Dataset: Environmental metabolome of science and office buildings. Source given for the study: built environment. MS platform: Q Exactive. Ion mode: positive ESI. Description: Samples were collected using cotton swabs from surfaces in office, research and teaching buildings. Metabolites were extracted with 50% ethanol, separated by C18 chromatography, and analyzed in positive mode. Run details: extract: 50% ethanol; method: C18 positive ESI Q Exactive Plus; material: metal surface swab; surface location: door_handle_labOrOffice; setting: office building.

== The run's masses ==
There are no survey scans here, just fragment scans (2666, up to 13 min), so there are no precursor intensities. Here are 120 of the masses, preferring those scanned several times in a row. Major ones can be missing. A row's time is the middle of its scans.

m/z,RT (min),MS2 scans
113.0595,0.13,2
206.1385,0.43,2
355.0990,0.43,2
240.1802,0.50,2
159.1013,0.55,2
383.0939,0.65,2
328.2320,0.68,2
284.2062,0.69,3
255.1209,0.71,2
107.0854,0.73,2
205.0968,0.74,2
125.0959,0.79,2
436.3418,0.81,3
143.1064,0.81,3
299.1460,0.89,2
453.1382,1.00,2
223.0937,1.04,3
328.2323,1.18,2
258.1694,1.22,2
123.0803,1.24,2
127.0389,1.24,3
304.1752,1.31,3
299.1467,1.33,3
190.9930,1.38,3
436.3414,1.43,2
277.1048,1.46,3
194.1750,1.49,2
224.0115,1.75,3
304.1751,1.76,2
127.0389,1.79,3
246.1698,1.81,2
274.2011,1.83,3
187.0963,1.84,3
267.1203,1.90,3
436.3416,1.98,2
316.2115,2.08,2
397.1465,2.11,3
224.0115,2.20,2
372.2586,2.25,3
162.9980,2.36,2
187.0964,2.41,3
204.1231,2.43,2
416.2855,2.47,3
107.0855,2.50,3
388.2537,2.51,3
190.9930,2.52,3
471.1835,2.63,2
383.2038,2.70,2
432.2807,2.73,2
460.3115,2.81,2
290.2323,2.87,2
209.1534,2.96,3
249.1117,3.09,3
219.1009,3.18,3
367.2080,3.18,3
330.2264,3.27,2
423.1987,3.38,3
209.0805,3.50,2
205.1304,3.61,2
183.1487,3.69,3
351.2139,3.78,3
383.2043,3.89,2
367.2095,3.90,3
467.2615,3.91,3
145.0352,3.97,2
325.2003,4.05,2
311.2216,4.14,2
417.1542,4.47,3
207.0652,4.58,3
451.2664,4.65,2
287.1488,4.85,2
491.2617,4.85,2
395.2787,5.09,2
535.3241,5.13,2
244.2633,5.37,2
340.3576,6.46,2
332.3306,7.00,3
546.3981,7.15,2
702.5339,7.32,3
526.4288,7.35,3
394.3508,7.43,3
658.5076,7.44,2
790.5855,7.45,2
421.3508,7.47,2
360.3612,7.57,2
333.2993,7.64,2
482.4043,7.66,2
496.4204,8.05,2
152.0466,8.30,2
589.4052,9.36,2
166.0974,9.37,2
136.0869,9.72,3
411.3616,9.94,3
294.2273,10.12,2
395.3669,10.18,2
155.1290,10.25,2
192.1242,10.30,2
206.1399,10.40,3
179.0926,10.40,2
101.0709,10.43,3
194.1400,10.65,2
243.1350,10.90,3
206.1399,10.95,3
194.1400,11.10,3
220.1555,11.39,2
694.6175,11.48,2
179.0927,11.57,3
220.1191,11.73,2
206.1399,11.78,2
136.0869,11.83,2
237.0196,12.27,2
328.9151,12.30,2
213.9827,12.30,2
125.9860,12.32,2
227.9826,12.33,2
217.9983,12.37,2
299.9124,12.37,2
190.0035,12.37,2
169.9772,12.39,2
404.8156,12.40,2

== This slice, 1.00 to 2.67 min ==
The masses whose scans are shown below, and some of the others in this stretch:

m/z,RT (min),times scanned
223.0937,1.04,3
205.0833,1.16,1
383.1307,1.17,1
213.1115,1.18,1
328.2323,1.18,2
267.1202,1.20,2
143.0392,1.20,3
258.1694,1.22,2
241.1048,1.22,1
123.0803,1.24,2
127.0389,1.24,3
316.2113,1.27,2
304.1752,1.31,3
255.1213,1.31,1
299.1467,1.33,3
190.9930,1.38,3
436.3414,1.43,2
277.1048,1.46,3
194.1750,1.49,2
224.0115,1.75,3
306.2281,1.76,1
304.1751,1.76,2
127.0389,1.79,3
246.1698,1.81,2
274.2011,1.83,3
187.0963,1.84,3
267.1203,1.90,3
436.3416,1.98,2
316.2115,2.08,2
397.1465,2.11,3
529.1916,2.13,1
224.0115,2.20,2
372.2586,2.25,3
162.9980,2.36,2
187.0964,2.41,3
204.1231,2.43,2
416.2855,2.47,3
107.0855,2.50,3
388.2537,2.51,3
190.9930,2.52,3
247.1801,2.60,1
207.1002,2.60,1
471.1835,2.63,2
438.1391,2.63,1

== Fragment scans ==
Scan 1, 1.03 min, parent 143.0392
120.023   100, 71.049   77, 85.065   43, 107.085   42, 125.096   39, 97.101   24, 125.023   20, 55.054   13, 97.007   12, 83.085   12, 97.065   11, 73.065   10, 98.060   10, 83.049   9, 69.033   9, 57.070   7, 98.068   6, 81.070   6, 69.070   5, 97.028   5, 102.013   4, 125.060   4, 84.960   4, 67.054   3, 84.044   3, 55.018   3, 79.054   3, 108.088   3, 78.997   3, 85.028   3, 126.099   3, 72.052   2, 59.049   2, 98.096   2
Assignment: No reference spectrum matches. No formula scored well. Small ions: 98.060 C5H8NO+, 97.065 C6H9O+, 83.049 C5H7O+, 81.070 C6H9+, 71.049 C4H7O+, 69.070 C5H9+, 69.033 C4H5O+, 55.054 C4H7+.

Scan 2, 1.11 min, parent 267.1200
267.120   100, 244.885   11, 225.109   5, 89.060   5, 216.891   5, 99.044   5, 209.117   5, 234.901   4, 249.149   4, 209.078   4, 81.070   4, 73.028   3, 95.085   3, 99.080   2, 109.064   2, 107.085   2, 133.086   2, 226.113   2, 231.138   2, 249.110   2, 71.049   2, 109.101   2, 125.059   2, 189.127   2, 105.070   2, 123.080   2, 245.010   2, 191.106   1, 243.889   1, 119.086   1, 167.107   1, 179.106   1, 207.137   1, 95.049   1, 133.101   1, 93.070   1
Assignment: C12H20NaO5+; most likely C12H20O5 as [M+Na]+. No structure assigned.
Peaks: 71.049: C4H7O+; 73.028: C3H5O2+; 81.070: C6H9+; 89.060: C4H9O2+; 93.070: C7H9+; 95.049: C6H7O+; 95.085: C7H11+; 99.044: C5H7O2+; 99.080: C6H11O+; 105.070: C8H9+; 107.085: C8H11+; 109.064: C7H9O+; 109.101: C8H13+; 119.086: C9H11+; 123.080: C8H11O+; 125.059: C7H9O2+; 133.086: C6H13O3+; 133.101: C10H13+; 167.107: C10H15O2+; 179.106: C11H15O2+; 191.106: C12H15O2+; 209.078: C9H14NaO4+; 209.117: C12H17O3+; 225.109: C10H18NaO4+; 249.110: C12H18NaO4+; 267.120: C12H20NaO5+ (precursor)

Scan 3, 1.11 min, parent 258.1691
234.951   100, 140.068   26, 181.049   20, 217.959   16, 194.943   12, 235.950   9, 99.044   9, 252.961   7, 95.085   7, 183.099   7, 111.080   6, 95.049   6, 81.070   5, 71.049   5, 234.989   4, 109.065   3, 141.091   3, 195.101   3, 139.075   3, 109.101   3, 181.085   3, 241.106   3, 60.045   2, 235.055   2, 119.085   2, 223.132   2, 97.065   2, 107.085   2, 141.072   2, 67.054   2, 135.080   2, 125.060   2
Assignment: Ion formula probably C13H24NO4+. Some main peaks are unassigned, so the spectrum may be mixed.

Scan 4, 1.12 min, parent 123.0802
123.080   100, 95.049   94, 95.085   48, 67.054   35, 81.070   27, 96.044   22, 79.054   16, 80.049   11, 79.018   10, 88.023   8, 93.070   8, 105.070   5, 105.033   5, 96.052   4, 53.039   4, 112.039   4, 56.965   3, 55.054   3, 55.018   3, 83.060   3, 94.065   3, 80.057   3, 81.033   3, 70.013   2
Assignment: C8H11O+; most likely C8H10O as [M+H]+. No structure assigned.
Peaks: 53.039: C4H5+; 67.054: C5H7+; 79.018: C5H3O+; 79.054: C6H7+; 81.070: C6H9+; 93.070: C7H9+; 95.049: C6H7O+; 95.085: C7H11+; 105.070: C8H9+; 123.080: C8H11O+ (precursor)

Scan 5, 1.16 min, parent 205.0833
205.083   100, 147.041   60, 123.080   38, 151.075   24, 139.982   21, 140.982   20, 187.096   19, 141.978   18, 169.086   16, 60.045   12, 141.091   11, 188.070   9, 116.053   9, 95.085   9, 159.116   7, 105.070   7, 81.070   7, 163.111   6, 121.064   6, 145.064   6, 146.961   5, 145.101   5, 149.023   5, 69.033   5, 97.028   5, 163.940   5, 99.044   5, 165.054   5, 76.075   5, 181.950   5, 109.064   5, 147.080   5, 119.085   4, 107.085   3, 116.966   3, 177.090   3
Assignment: Ion formula probably C10H14NaO3+.
Peaks: 69.033: C4H5O+; 81.070: C6H9+; 95.085: C7H11+; 97.028: C5H5O2+; 99.044: C5H7O2+; 105.070: C8H9+; 107.085: C8H11+; 109.064: C7H9O+; 119.085: C9H11+; 121.064: C8H9O+; 123.080: C8H11O+; 141.091: C8H13O2+; 145.064: C10H9O+; 147.041: C7H8NaO2+; 147.080: C10H11O+; 151.075: C9H11O2+; 169.086: C9H13O3+; 205.083: C10H14NaO3+ (precursor)

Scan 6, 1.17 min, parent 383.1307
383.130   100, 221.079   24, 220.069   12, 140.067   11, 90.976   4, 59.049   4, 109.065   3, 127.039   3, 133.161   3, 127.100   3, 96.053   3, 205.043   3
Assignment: Ion formula probably C16H24NaO9+.

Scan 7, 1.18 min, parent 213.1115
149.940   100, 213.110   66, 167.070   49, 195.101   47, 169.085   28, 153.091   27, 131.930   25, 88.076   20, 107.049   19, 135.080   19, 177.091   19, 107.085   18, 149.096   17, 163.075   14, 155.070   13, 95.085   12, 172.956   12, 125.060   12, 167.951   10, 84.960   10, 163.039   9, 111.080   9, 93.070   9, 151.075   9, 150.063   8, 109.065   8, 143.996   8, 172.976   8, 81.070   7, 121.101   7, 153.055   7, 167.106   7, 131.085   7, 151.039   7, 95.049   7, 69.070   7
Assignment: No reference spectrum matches. No formula scored well. Precursor loses H2O to 195.101, 2 H2O to 177.091, C2H6O to 167.070, C2H4O2 to 153.091. Small ions: 155.070 C8H11O3+, 153.055 C8H9O3+, 149.096 C10H13O+, 135.080 C9H11O+, 125.060 C7H9O2+, 121.101 C9H13+, 111.080 C7H11O+, 109.065 C7H9O+, 107.085 C8H11+, 107.049 C7H7O+, 95.085 C7H11+, 95.049 C6H7O+, 93.070 C7H9+, 88.076 C4H10NO+, 81.070 C6H9+, 69.070 C5H9+.

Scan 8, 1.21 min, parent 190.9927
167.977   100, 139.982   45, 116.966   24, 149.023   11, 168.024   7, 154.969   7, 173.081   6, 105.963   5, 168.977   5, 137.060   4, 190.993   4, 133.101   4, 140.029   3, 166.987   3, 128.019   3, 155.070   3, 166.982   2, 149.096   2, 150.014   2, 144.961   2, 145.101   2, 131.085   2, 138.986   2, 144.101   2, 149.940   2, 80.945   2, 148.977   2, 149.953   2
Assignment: Reads as inorganic or metal-containing ion.

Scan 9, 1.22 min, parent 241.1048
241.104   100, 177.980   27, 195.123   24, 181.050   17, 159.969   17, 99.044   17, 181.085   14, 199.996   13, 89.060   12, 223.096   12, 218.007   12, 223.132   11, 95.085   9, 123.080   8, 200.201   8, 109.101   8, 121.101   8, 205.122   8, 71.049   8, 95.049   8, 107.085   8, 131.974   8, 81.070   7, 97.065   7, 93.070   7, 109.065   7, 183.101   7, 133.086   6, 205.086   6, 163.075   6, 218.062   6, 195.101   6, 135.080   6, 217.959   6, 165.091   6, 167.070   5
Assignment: Ion formula probably C10H18NaO5+.
Peaks: 71.049: C4H7O+; 81.070: C6H9+; 89.060: C4H9O2+; 93.070: C7H9+; 95.049: C6H7O+; 95.085: C7H11+; 97.065: C6H9O+; 99.044: C5H7O2+; 107.085: C8H11+; 109.065: C7H9O+; 109.101: C8H13+; 121.101: C9H13+; 123.080: C8H11O+; 133.086: C6H13O3+; 135.080: C9H11O+; 163.075: C10H11O2+; 165.091: C10H13O2+; 167.070: C9H11O3+; 181.085: C10H13O3+; 183.101: C10H15O3+; 241.104: C10H18NaO5+ (precursor)

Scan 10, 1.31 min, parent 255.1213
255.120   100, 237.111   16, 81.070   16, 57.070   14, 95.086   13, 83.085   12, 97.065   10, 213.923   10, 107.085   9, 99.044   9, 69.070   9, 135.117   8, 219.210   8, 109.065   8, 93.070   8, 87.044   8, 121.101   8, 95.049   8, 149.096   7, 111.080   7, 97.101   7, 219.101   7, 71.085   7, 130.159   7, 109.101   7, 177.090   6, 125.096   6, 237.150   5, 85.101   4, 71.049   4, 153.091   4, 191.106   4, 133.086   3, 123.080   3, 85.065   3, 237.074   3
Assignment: Ion formula probably C11H20NaO5+. This spectrum alone may not be enough to confirm it.
Peaks: 57.070: C4H9+; 69.070: C5H9+; 71.049: C4H7O+; 71.085: C5H11+; 81.070: C6H9+; 83.085: C6H11+; 85.065: C5H9O+; 85.101: C6H13+; 87.044: C4H7O2+; 93.070: C7H9+; 95.049: C6H7O+; 95.086: C7H11+; 97.065: C6H9O+; 97.101: C7H13+; 99.044: C5H7O2+; 107.085: C8H11+; 109.065: C7H9O+; 109.101: C8H13+; 111.080: C7H11O+; 121.101: C9H13+; 123.080: C8H11O+; 125.096: C8H13O+; 133.086: C6H13O3+; 135.117: C10H15+; 149.096: C10H13O+; 153.091: C9H13O2+; 177.090: C11H13O2+; 255.120: C11H20NaO5+ (precursor)

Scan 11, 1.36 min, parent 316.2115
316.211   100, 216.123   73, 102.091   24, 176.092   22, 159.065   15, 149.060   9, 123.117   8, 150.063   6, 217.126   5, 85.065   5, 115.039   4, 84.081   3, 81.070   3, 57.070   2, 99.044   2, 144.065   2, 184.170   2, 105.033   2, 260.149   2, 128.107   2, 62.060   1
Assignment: [M+H]+ of C16H29NO5; best candidate, uncertain: COC(=O)CCC(=O)OCCN1C(C)(C)CC(O)CC1(C)C.
Candidates for C16H29NO5 [M+H]+, with the chance of each: COC(=O)CCC(=O)OCCN1C(C)(C)CC(O)CC1(C)C (0.64); C=C(CC(=O)OC)OOCCN1C(C)(C)CC(O)CC1(C)C (0.06); COC(=O)CCC(=O)OCCN1C(C)(C)CCC(O)C1(C)C (0.03); something else (0.27)
Peaks: 84.081: C5H10N+; 85.065: C5H9O+; 102.091: C5H12NO+; 115.039: C5H7O3+; 123.117: C9H15+; 149.060: C9H9O2+; 159.065: C7H11O4+; 176.092: C7H14NO4+; 216.123: C10H18NO4+; 316.211: C16H30NO5+ (precursor)

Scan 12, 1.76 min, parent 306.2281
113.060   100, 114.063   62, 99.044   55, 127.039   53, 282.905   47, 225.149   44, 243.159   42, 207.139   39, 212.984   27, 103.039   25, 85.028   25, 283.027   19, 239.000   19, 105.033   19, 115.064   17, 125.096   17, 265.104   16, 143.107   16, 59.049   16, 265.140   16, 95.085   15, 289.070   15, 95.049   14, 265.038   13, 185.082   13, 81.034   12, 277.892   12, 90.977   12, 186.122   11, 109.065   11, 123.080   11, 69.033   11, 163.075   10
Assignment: Ion formula probably C15H32NO5+. A better scan would help confirm this.
Peaks: 59.049: C3H7O+; 69.033: C4H5O+; 81.034: C5H5O+; 85.028: C4H5O2+; 95.049: C6H7O+; 95.085: C7H11+; 99.044: C5H7O2+; 103.039: C4H7O3+; 105.033: C7H5O+; 109.065: C7H9O+; 113.060: C6H9O2+; 123.080: C8H11O+; 125.096: C8H13O+; 127.039: C6H7O3+; 143.107: C8H15O2+; 163.075: C10H11O2+; 207.139: C13H19O2+; 225.149: C13H21O3+; 243.159: C13H23O4+

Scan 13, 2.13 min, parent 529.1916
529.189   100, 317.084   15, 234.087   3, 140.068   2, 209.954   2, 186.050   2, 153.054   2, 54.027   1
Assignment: C22H34NaO13+; most likely C22H34O13 as [M+Na]+. No structure assigned. A better scan would help confirm this.
Peaks: 153.054: C8H9O3+; 234.087: C13H14O4+•; 317.084: C11H18NaO9+; 529.189: C22H34NaO13+ (precursor)

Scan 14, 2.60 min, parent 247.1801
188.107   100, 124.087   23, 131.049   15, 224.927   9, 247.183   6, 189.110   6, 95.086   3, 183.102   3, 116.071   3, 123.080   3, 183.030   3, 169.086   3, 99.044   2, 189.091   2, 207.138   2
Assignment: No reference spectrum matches. Candidate ion formulas, none certain: C15H23N2O+, score 0.25. Precursor loses C3H9N to 188.107.

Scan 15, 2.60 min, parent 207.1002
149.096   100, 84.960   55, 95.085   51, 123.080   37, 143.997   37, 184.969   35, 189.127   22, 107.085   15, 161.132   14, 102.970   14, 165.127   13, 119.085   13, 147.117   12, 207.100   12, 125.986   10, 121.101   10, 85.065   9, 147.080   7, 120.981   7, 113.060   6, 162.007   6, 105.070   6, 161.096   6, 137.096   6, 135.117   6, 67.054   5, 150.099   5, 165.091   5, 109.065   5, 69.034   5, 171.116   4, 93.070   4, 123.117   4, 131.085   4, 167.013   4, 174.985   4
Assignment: Ion formula C12H15O3+; adduct and structure open. May be an in-source fragment.
Peaks: 67.054: C5H7+; 69.034: C4H5O+; 85.065: C5H9O+; 93.070: C7H9+; 95.085: C7H11+; 105.070: C8H9+; 107.085: C8H11+; 109.065: C7H9O+; 113.060: C6H9O2+; 119.085: C9H11+; 121.101: C9H13+; 123.080: C8H11O+; 123.117: C9H15+; 131.085: C10H11+; 135.117: C10H15+; 137.096: C9H13O+; 147.080: C10H11O+; 149.096: C10H13O+; 161.096: C11H13O+; 165.091: C10H13O2+; 207.100: C12H15O3+ (precursor)

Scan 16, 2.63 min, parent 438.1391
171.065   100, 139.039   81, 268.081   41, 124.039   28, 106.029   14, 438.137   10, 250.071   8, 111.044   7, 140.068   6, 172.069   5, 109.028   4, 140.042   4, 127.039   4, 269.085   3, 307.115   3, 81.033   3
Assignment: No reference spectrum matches. No formula scored well. Small ions: 139.039 C7H7O3+, 124.039 C6H6NO2+, 111.044 C6H7O2+.

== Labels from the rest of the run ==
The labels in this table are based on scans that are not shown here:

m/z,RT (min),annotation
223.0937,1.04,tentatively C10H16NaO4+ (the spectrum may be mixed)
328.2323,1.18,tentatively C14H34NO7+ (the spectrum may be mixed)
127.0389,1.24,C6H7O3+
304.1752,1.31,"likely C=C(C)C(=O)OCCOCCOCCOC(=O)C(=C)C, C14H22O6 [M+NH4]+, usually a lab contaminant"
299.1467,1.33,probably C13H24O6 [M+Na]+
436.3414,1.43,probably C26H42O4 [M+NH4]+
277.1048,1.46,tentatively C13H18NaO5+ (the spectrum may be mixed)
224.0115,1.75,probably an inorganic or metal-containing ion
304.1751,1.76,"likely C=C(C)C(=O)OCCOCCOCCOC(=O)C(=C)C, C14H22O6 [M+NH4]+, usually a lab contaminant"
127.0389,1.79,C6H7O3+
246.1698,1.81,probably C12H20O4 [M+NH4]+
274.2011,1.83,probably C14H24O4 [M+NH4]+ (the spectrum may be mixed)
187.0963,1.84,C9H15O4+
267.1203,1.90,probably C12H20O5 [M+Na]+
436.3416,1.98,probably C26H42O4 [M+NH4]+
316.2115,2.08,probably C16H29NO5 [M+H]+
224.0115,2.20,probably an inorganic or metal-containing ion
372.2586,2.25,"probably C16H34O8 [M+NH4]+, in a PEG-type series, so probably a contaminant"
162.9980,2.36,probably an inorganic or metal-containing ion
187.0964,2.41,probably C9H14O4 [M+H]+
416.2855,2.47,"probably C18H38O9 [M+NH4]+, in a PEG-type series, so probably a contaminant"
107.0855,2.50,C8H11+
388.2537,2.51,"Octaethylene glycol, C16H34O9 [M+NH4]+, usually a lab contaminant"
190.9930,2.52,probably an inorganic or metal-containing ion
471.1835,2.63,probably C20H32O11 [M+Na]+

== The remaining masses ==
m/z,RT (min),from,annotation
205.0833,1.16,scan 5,tentatively C10H14NaO3+
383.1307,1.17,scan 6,tentatively C16H24NaO9+
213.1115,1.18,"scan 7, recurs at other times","no label (perhaps background, or a peak's tail)"
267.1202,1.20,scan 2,probably C12H20O5 [M+Na]+
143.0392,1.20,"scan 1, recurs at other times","no label (perhaps background, or a peak's tail)"
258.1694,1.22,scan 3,tentatively C13H24NO4+ (the spectrum may be mixed)
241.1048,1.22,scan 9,tentatively C10H18NaO5+
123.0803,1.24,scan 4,probably C8H10O [M+H]+
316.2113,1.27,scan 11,"tentatively COC(=O)CCC(=O)OCCN1C(C)(C)CC(O)CC1(C)C, C16H29NO5 [M+H]+, usually a lab contaminant"
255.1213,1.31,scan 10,tentatively C11H20NaO5+
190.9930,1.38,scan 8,probably an inorganic or metal-containing ion
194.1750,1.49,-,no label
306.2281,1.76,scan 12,tentatively C15H32NO5+
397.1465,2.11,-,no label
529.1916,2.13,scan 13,probably C22H34O13 [M+Na]+
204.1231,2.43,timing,probably [M+NH4]+ of the molecule that gives 187.0964 (C9H14O4)
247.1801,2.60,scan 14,no label
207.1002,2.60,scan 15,probably C12H15O3+
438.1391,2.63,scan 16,no label

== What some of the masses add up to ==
- At 2.41 min, 2 masses probably come from one molecule, C9H14O4: 187.0964 [M+H]+ and 204.1231 [M+NH4]+.